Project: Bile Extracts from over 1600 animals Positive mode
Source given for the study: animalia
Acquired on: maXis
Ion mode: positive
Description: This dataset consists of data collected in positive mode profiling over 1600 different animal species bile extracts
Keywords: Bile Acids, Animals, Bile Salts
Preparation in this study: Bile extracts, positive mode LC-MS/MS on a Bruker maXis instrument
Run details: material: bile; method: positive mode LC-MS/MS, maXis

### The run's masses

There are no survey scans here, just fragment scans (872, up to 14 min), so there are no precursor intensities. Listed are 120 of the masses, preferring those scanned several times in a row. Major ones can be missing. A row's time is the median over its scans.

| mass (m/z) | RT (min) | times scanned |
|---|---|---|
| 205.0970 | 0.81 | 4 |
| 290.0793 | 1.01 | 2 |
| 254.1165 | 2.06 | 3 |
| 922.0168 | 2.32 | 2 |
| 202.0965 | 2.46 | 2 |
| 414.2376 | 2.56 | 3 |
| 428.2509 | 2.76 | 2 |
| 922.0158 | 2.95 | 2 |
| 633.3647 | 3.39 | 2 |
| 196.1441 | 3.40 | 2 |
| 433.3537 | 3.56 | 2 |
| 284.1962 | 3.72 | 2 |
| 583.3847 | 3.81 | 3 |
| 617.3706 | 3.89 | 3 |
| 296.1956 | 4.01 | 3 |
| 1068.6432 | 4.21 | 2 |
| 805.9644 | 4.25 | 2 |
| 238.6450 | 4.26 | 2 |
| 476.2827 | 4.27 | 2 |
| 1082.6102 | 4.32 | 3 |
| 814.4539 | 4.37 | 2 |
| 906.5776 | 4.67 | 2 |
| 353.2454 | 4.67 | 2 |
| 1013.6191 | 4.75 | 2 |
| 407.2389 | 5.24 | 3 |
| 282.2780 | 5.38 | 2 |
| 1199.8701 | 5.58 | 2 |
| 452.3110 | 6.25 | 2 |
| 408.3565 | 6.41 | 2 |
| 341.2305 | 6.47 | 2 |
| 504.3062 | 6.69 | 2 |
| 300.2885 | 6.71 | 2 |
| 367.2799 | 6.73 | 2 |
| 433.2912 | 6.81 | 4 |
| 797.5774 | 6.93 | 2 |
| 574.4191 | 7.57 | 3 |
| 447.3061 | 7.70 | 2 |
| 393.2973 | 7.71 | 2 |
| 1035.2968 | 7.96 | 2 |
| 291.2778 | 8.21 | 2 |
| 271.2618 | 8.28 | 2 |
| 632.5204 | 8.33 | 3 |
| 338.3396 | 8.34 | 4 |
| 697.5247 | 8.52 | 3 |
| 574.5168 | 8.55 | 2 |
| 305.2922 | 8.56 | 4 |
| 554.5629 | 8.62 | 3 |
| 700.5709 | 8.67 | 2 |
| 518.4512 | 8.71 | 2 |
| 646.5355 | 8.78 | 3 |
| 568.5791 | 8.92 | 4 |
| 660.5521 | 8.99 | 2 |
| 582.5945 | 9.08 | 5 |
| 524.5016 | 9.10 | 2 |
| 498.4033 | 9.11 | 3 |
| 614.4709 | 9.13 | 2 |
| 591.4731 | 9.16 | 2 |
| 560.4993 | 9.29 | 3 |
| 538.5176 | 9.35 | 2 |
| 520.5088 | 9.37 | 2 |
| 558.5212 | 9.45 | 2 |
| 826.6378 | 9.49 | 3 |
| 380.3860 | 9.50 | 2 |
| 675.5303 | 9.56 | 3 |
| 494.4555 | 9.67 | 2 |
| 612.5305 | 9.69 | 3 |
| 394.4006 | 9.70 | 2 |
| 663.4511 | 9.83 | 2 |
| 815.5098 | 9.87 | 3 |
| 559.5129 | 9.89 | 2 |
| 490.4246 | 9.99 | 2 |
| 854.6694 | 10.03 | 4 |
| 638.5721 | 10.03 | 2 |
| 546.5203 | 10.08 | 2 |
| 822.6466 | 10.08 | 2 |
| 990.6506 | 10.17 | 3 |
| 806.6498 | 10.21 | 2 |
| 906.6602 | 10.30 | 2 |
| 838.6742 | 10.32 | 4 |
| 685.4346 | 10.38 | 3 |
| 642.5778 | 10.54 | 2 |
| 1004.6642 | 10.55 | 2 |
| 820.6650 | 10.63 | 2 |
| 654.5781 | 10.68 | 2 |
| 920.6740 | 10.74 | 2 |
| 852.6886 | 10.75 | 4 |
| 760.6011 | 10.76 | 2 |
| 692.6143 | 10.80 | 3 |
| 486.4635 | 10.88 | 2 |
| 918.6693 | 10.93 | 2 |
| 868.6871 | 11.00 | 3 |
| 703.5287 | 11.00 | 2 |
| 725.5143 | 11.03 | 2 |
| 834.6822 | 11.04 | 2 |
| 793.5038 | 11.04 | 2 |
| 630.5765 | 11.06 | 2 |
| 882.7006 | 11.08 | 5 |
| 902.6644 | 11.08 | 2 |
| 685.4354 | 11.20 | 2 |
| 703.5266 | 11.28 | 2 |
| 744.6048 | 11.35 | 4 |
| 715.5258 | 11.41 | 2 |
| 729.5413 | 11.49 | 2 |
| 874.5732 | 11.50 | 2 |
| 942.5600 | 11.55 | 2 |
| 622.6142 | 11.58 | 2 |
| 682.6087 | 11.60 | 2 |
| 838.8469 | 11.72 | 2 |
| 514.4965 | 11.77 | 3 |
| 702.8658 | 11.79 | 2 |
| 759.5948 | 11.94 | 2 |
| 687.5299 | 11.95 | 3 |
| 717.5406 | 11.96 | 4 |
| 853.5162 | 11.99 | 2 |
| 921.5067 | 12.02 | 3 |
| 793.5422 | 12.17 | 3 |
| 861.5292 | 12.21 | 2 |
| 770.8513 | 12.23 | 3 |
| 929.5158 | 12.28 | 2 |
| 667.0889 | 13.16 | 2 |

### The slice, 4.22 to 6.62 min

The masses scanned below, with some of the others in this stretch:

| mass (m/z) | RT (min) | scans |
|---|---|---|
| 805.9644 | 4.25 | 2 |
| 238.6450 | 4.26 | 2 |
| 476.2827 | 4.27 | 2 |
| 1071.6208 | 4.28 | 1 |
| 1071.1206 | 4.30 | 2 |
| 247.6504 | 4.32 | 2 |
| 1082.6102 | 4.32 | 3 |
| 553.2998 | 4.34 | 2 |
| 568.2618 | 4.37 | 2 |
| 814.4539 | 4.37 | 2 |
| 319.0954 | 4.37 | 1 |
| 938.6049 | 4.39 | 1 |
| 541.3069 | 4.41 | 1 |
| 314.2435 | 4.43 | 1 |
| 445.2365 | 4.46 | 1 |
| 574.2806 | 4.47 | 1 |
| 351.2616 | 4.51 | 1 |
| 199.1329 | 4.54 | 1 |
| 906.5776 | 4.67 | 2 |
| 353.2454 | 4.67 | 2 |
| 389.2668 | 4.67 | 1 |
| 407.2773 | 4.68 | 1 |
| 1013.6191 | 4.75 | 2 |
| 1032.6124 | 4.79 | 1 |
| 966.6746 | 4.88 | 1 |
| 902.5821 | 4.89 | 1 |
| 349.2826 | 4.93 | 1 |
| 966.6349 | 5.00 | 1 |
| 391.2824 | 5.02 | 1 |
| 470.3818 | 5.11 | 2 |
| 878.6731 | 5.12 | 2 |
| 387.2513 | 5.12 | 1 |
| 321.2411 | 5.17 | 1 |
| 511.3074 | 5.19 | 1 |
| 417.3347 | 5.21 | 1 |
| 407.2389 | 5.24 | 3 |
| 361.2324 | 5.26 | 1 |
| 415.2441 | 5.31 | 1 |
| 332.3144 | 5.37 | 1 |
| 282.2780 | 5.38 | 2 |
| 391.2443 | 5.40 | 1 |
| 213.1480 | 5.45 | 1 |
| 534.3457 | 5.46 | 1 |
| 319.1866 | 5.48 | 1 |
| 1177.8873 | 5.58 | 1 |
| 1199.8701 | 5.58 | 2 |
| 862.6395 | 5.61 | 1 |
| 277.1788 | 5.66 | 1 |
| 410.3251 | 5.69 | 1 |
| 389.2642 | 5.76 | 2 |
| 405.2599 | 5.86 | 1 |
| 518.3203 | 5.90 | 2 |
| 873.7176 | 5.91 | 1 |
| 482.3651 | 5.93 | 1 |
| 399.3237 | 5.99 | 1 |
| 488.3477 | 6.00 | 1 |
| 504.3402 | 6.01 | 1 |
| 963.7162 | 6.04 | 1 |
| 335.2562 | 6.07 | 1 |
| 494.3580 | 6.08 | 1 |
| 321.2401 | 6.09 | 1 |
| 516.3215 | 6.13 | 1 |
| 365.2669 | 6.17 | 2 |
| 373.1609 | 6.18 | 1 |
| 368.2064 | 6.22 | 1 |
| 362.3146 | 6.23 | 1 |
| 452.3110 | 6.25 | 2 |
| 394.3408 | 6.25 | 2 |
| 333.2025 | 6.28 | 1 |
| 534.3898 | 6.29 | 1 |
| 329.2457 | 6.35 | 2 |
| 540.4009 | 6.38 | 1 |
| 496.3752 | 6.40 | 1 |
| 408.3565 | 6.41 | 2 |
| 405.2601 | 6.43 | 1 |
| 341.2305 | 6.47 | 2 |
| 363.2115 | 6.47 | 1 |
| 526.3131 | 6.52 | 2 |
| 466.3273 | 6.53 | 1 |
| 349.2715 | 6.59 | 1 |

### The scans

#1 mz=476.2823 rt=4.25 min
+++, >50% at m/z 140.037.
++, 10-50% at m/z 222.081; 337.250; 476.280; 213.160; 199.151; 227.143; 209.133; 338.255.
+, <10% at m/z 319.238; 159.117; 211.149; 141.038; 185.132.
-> Ion formula C27H42NO4S+; adduct and structure open. Confidence 0.99.
Peak assignments: 476.280 = C27H42NO4S+ precursor; 337.250 = C24H33O+ (loss of C3H9NO3S); 227.143 = C16H19O+; 209.133 = C16H17+; 199.151 = C12H23S+; 185.132 = C14H17+; 159.117 = C12H15+; 140.037 = C3H10NO3S+

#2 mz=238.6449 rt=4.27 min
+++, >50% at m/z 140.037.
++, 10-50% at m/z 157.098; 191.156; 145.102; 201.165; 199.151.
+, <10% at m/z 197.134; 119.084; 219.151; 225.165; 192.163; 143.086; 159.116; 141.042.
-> Not annotated.

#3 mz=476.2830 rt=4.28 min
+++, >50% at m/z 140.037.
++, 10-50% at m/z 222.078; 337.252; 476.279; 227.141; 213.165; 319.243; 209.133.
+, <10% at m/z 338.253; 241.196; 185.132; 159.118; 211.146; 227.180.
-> Ion formula C27H42NO4S+; adduct and structure open. Confidence 0.99.
Peak assignments: 476.279 = C27H42NO4S+ precursor; 337.252 = C24H33O+ (loss of C3H9NO3S); 319.243 = C21H35S+ (loss of C6H7NO4); 241.196 = C15H29S+; 227.180 = C17H23+; 227.141 = C16H19O+; 222.078 = C8H16NO4S+; 213.165 = C13H25S+; 211.146 = C16H19+; 185.132 = C14H17+; 140.037 = C3H10NO3S+

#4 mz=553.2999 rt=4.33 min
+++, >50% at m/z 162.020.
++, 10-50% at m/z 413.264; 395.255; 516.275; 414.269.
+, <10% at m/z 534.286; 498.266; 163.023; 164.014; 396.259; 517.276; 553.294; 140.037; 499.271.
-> Best ion formula, uncertain: C29H45O10+. This scan alone may not settle the call. Some main peaks are unassigned, so the spectrum may be mixed.

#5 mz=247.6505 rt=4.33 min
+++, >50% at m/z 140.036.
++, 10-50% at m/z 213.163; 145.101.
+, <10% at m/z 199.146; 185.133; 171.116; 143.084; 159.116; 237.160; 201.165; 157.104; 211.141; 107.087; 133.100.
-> No confident match or formula.

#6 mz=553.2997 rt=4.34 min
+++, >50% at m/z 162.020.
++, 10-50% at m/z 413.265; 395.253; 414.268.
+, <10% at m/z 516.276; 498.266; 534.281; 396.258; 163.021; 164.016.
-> Best ion formula, uncertain: C29H45O10+. This scan alone may not settle the call. Some main peaks are unassigned, so the spectrum may be mixed.

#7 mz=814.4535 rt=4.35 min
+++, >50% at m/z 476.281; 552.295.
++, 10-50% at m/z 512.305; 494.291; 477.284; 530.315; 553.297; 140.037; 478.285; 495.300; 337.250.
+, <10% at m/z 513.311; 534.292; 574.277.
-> Best ion formula, uncertain: C41H68NO15+. Confidence 0.73.
Peak assignments: 552.295 = C25H46NO12+; 534.292 = C25H44NO11+; 530.315 = C23H48NO12+; 512.305 = C23H46NO11+; 494.291 = C23H44NO10+; 476.281 = C23H42NO9+; 337.250 = C24H33O+

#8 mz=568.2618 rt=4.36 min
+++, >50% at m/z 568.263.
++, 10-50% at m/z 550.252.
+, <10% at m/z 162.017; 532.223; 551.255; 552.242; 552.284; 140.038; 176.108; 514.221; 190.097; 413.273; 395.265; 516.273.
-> Neutral losses: H2O to 550.252.

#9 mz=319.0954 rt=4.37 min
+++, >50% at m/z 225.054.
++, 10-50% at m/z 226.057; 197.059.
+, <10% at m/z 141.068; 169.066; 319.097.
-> Ion formula C20H15O4+; adduct and structure open. Confidence 1.00.
Peak assignments: 319.097 = C20H15O4+ precursor; 225.054 = C14H9O3+ (loss of C6H6O); 197.059 = C13H9O2+ (loss of C7H6O2)
Ranked candidates for C20H14O4 [M+H]+: 0.21 Phenolphthalein, O=C1OC(c2ccc(O)cc2)(c2ccc(O)cc2)c2ccccc21; 0.07 Diphenyl-phthalate, O=C(Oc1ccccc1)c1ccccc1C(=O)Oc1ccccc1; 0.72 something else

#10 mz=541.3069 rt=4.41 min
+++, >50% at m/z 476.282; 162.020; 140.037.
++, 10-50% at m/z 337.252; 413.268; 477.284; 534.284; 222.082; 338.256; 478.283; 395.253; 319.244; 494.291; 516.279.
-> Ranked ion formulas (unconfirmed): C31H45N2O4S+ 0.39.

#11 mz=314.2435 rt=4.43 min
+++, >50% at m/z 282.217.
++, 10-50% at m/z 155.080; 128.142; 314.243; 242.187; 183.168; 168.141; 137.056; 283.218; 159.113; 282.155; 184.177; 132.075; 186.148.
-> Neutral losses: CH4O to 282.217. Low-mass fragments fit 128.142 C8H18N+. Ranked ion formulas (unconfirmed): C16H32N3O3+ 0.18.

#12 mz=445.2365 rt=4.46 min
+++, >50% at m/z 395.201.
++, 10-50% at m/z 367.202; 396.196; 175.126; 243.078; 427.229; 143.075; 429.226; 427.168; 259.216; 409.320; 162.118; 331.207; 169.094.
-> Unassigned.

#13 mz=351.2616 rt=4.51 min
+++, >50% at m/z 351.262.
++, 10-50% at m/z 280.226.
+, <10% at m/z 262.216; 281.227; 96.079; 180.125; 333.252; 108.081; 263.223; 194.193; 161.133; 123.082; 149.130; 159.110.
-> Neutral losses: H2O to 333.252. Ranked ion formulas (unconfirmed): C20H35N2O3+ 0.68. Top candidate: [M+H]+ of C20H34N2O3. If C20H35N2O3+: peaks explained: 333.252 C20H33N2O2+, 280.226 C17H30NO2+, 262.216 C17H28NO+, 161.133 C12H17+, 108.081 C7H10N+, 96.079 C6H10N+.

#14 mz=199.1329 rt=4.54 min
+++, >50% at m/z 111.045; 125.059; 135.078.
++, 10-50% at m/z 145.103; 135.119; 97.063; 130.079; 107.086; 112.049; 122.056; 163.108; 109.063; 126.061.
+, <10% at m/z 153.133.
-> Ion formula C11H19O3+; adduct and structure open. This ion alone may not settle the call. Confidence 0.94.
Peak assignments: 125.059 = C7H9O2+ (loss of C4H10O); 111.045 = C6H7O2+ (loss of C5H12O); 107.086 = C8H11+ (loss of C3H8O3); 97.063 = C6H9O+ (loss of C5H10O2)

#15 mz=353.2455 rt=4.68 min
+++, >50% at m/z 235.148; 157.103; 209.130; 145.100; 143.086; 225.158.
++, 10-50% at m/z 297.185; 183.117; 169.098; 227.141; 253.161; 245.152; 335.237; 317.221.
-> Ion formula C24H33O2+; adduct and structure open. Confidence 1.00.
Peak assignments: 335.237 = C24H31O+ (loss of H2O); 297.185 = C20H25O2+ (loss of C4H8); 245.152 = C16H21O2+ (loss of C8H12); 235.148 = C18H19+ (loss of C6H14O2); 227.141 = C16H19O+ (loss of C8H14O); 209.130 = C16H17+ (loss of C8H16O2); 183.117 = C14H15+ (loss of C10H18O2); 145.100 = C11H13+; 143.086 = C11H11+

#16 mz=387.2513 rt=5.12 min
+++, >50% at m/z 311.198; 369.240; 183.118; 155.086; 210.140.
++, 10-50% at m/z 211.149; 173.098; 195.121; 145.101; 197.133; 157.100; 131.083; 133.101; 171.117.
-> Ion formula C24H35O4+; adduct and structure open. Confidence 1.00.
Peak assignments: 369.240 = C24H33O3+ (loss of H2O); 311.198 = C21H27O2+ (loss of C3H8O2); 211.149 = C16H19+ (loss of C8H16O4); 210.140 = C16H18+•; 197.133 = C15H17+ (loss of C9H18O4); 171.117 = C13H15+; 157.100 = C12H13+; 145.101 = C11H13+; 133.101 = C10H13+
Ranked candidates: 0.30 12alpha-hydroxy-3-oxochola-4,6-dien-24-oate, CC(CCC(=O)O)C1CCC2C3C=CC4=CC(=O)CCC4(C)C3CC(O)C12C as [M+H]+; 0.05 7alpha,12alpha-dihydroxy-3-oxochol-4-en-24-oate, CC(CCC(=O)O)C1CCC2C3C(O)CC4=CC(=O)CCC4(C)C3CC(O)C12C as [M+H-H2O]+; 0.65 something else

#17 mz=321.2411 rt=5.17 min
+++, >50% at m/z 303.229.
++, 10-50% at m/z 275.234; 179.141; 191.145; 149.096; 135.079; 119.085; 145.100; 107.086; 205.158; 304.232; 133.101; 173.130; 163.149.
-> Likely formula C20H32O3 ([M+H]+, ion C20H33O3+). Confidence 0.90.
Peak assignments: 303.229 = C20H31O2+ (loss of H2O); 205.158 = C14H21O+ (loss of C6H12O2); 179.141 = C12H19O+ (loss of C8H14O2); 149.096 = C10H13O+ (loss of C10H20O2); 145.100 = C11H13+ (loss of C9H20O3); 135.079 = C9H11O+ (loss of C11H22O2); 133.101 = C10H13+ (loss of C10H20O3); 119.085 = C9H11+; 107.086 = C8H11+

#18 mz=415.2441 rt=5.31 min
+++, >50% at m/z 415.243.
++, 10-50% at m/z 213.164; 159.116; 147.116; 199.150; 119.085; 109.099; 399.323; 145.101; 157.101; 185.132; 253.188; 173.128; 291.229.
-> Low-mass fragments fit 157.101 C12H13+, 147.116 C11H15+, 145.101 C11H13+, 119.085 C9H11+.

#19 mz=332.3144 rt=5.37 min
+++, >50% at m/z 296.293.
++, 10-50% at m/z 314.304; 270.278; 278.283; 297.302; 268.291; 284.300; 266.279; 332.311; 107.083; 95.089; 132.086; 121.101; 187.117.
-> Best ion formula, uncertain: C19H42NO3+.

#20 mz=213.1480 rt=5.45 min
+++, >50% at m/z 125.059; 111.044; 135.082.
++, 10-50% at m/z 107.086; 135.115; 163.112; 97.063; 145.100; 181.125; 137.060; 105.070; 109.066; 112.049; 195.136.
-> Likely formula C12H20O3 ([M+H]+, ion C12H21O3+). Confidence 0.92.
Peak assignments: 195.136 = C12H19O2+ (loss of H2O); 163.112 = C11H15O+; 145.100 = C11H13+; 125.059 = C7H9O2+ (loss of C5H12O); 111.044 = C6H7O2+ (loss of C6H14O); 107.086 = C8H11+ (loss of C4H10O3); 105.070 = C8H9+

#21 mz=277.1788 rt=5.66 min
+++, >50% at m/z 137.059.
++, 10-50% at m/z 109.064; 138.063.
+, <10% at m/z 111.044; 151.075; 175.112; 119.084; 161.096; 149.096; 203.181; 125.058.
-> Ion formula C17H25O3+; adduct and structure open. Confidence 1.00.
Peak assignments: 175.112 = C12H15O+ (loss of C5H10O2); 151.075 = C9H11O2+ (loss of C8H14O); 137.059 = C8H9O2+ (loss of C9H16O); 111.044 = C6H7O2+ (loss of C11H18O); 109.064 = C7H9O+ (loss of C10H16O2)

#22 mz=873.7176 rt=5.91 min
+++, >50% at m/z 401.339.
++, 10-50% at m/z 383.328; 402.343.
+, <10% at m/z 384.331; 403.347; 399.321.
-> Ion formula C54H97O8+; adduct and structure open. Confidence 0.97.
Peak assignments: 401.339 = C27H45O2+; 383.328 = C27H43O+
Ranked candidates for C27H48O4 [2M+H]+: 0.21 5beta-cholestane-3alpha,7alpha,12alpha,26-tetrol, CC(CO)CCCC(C)C1CCC2C3C(O)CC4CC(O)CCC4(C)C3CC(O)C12C; 0.79 something else

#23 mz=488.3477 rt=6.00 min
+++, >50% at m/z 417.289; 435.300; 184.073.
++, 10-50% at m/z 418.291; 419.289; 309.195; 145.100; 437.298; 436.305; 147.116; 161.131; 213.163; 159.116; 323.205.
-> Low-mass fragments fit 159.116 C12H15+, 147.116 C11H15+, 145.100 C11H13+.

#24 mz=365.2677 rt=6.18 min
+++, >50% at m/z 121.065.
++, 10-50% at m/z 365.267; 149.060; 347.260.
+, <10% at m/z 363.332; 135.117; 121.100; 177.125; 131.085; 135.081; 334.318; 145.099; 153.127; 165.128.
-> Ion formula C22H37O4+; adduct and structure open. Confidence 0.98.
Peak assignments: 365.267 = C22H37O4+ precursor; 177.125 = C12H17O+ (loss of C10H20O3); 153.127 = C10H17O+; 149.060 = C9H9O2+; 135.117 = C10H15+; 135.081 = C9H11O+; 131.085 = C10H11+; 121.100 = C9H13+; 121.065 = C8H9O+

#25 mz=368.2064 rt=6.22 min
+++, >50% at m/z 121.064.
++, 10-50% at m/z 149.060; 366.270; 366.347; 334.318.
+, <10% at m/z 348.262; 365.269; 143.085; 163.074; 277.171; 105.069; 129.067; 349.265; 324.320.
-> Best ion formula, uncertain: C19H30NO6+. This ion alone may not settle the call. Confidence 0.83.
Peak assignments: 163.074 = C10H11O2+; 149.060 = C9H9O2+; 143.085 = C11H11+; 121.064 = C8H9O+; 105.069 = C8H9+

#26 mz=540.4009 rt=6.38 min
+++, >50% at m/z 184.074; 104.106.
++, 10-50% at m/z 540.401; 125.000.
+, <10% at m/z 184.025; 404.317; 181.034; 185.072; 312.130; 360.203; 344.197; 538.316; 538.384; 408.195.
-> Likely formula C27H58NO7P ([M+H]+, ion C27H59NO7P+). Confidence 0.89.
Peak assignments: 540.401 = C27H59NO7P+ precursor; 404.317 = C25H42NO3+; 125.000 = C2H6O4P+; 104.106 = C5H14NO+
Ranked candidates for C27H58NO7P [M+H]+: 0.12 CCCCCCCCCCCCCCCCC(COCC(O)COP(=O)([O-])OCC[N+](C)(C)C)OC (in silico); 0.04 CCCCCCCCCCCCCCCCCC(O)COCC(O)COP(=O)([O-])OCC[N+](C)(C)C (in silico); 0.84 something else

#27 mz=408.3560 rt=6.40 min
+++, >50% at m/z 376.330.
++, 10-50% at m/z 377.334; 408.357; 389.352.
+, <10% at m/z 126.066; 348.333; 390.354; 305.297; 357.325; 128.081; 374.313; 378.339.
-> Best ion formula, uncertain: C24H46N3O2+. Confidence 0.73.
Peak assignments: 408.357 = C24H46N3O2+ precursor; 376.330 = C23H42N3O+ (loss of CH4O); 128.081 = C5H10N3O+; 126.066 = C5H8N3O+

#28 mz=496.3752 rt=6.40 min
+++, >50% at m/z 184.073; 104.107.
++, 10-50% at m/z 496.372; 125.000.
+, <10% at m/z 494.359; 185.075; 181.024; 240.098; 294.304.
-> Probably LPC O-17:0, C25H54NO6P, as [M+H]+. Confidence 0.74.
Peak assignments: 496.372 = C25H55NO6P+ precursor; 184.073 = C5H15NO4P+; 181.024 = C5H10O5P+; 125.000 = C2H6O4P+; 104.107 = C5H14NO+

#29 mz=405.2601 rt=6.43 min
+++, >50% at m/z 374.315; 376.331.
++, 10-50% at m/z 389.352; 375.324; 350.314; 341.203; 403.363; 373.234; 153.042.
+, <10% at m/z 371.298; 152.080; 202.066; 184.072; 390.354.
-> Neutral losses: CH4O to 373.234.

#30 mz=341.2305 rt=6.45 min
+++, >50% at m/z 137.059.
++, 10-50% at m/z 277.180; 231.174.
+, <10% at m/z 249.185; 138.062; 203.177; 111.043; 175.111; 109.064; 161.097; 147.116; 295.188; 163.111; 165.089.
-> Likely formula C19H32O5 ([M+H]+, ion C19H33O5+). Confidence 0.93.
Peak assignments: 277.180 = C17H25O3+; 249.185 = C16H25O2+ (loss of C3H8O3); 231.174 = C16H23O+; 175.111 = C12H15O+; 137.059 = C8H9O2+; 111.043 = C6H7O2+; 109.064 = C7H9O+
Ranked candidates for C19H32O5 [M+H]+: 0.26 COC(=O)CCCCCCCCCCC1(OC)OC(=O)C(C)=C1C; 0.03 CCOC(=O)CCCCCCCCCCC1(O)OC(=O)C(C)=C1C (in silico); 0.71 something else

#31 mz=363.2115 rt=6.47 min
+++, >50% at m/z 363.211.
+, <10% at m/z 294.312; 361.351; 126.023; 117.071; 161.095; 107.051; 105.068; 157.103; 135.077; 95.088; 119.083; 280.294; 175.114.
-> Comes out with scan 30, and the two masses fit one molecule, C19H32O5, as [M+H]+ there and [M+Na]+ here. So this ion is probably C19H32NaO5+.

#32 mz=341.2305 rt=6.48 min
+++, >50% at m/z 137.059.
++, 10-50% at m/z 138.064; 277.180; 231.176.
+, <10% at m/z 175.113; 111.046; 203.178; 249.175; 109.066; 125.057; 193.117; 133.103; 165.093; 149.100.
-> Likely formula C19H32O5 ([M+H]+, ion C19H33O5+). This scan alone may not settle the call. Confidence 0.90.
Peak assignments: 277.180 = C17H25O3+; 203.178 = C15H23+ (loss of C4H10O5); 137.059 = C8H9O2+
Ranked candidates for C19H32O5 [M+H]+: 0.24 COC(=O)CCCCCCCCCCC1(OC)OC(=O)C(C)=C1C; 0.03 CCOC(=O)CCCCCCCCCCC1(O)OC(=O)C(C)=C1C (in silico); 0.73 something else

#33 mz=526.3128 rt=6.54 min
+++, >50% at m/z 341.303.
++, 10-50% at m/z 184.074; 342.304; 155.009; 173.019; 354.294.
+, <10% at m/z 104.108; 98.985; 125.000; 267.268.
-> Tentatively the lipid LPS 18:0 (C24H48NO9P, [M+H]+). Confidence 0.57.
Peak assignments: 341.303 = C21H41O3+ (loss of C3H8NO6P); 173.019 = C3H10O6P+; 155.009 = C3H8O5P+; 125.000 = C2H6O4P+; 104.108 = C5H14NO+; 98.985 = H4O4P+

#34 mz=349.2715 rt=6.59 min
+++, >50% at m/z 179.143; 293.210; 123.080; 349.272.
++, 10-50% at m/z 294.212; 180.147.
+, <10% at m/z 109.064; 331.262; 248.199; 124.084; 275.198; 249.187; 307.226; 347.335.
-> Ion formula C22H37O3+; adduct and structure open. Confidence 1.00.
Peak assignments: 349.272 = C22H37O3+ precursor; 331.262 = C22H35O2+ (loss of H2O); 307.226 = C19H31O3+ (loss of C3H6); 293.210 = C18H29O3+ (loss of C4H8); 275.198 = C18H27O2+ (loss of C4H10O); 179.143 = C12H19O+ (loss of C10H18O2); 123.080 = C8H11O+; 109.064 = C7H9O+

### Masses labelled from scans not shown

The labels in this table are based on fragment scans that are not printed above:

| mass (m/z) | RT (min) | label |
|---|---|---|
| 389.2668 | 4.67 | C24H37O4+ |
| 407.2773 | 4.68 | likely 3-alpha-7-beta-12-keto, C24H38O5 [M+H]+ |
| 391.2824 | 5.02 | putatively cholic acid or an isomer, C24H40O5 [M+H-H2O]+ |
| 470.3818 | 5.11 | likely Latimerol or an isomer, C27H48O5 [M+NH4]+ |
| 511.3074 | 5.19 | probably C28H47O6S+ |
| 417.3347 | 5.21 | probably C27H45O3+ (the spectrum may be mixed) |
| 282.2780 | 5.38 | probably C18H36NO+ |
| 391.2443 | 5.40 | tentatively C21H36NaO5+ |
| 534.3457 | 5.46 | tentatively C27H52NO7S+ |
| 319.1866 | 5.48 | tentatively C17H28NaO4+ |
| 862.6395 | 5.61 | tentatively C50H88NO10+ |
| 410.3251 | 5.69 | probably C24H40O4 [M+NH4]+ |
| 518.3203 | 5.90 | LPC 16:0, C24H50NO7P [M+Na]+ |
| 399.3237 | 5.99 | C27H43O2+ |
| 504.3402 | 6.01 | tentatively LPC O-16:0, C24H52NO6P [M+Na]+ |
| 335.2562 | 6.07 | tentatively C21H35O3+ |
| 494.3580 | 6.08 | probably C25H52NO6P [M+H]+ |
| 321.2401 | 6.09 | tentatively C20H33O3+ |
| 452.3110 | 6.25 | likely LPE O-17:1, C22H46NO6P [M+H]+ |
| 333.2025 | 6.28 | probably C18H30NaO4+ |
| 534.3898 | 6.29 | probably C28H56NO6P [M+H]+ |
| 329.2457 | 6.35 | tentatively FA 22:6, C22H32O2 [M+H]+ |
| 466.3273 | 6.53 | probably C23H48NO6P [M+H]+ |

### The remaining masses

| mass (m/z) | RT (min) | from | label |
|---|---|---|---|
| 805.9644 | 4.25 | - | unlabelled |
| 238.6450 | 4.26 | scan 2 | unlabelled |
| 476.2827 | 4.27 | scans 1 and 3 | C27H42NO4S+ |
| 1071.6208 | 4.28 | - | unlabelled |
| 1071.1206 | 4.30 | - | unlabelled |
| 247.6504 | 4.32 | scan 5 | unlabelled |
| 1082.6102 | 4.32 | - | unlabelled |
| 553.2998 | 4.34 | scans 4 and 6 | tentatively C29H45O10+ (the spectrum may be mixed) |
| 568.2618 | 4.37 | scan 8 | unlabelled |
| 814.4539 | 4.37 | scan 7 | tentatively C41H68NO15+ |
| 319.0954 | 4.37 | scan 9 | C20H15O4+ |
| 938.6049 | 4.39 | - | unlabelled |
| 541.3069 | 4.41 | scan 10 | unlabelled |
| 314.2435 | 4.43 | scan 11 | unlabelled |
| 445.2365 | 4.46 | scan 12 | unlabelled |
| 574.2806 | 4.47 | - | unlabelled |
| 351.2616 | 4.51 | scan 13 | unlabelled |
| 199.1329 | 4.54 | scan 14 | probably C11H19O3+ |
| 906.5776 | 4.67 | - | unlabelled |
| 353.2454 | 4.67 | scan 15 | C24H33O2+ |
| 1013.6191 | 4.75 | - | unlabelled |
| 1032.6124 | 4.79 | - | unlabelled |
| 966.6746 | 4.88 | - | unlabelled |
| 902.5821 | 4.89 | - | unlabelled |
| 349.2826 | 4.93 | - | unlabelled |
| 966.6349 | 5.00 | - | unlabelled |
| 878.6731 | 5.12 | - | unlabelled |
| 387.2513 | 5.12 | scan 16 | C24H35O4+ |
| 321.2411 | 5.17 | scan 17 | probably C20H32O3 [M+H]+ |
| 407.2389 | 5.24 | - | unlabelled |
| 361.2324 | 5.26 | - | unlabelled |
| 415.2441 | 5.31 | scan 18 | unlabelled |
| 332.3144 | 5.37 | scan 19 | tentatively C19H42NO3+ |
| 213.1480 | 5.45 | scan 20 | probably C12H20O3 [M+H]+ |
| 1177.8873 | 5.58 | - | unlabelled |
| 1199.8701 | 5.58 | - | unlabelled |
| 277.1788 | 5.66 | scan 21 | C17H25O3+ |
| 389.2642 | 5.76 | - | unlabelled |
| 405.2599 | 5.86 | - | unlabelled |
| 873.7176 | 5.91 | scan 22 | C54H97O8+ |
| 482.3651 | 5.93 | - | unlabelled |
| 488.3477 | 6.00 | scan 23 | unlabelled |
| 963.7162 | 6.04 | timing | probably [2M+H]+ of the molecule that gives 504.3402 (tentatively LPC O-16:0) |
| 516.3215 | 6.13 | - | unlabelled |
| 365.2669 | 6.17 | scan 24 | C22H37O4+ |
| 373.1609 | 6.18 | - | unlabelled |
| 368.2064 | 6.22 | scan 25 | tentatively C19H30NO6+ |
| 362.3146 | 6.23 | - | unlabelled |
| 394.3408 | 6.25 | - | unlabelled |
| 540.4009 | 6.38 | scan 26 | probably C27H58NO7P [M+H]+ |
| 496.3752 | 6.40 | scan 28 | likely LPC O-17:0, C25H54NO6P [M+H]+ |
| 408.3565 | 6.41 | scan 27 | tentatively C24H46N3O2+ |
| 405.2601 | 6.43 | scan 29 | unlabelled |
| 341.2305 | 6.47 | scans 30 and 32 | probably C19H32O5 [M+H]+ |
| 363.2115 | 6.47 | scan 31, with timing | probably [M+Na]+ of the molecule that gives 341.2305 (C19H32O5) |
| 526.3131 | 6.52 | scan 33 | tentatively LPS 18:0, C24H48NO9P [M+H]+ |
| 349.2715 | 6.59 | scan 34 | C22H37O3+ |

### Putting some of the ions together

- At 6.01 min, 2 masses probably come from one molecule, tentatively LPC O-16:0 (C24H52NO6P): 504.3402 [M+Na]+ and 963.7162 [2M+H]+.
- At 6.47 min, 2 masses probably come from one molecule, C19H32O5: 341.2305 [M+H]+ and 363.2115 [M+Na]+.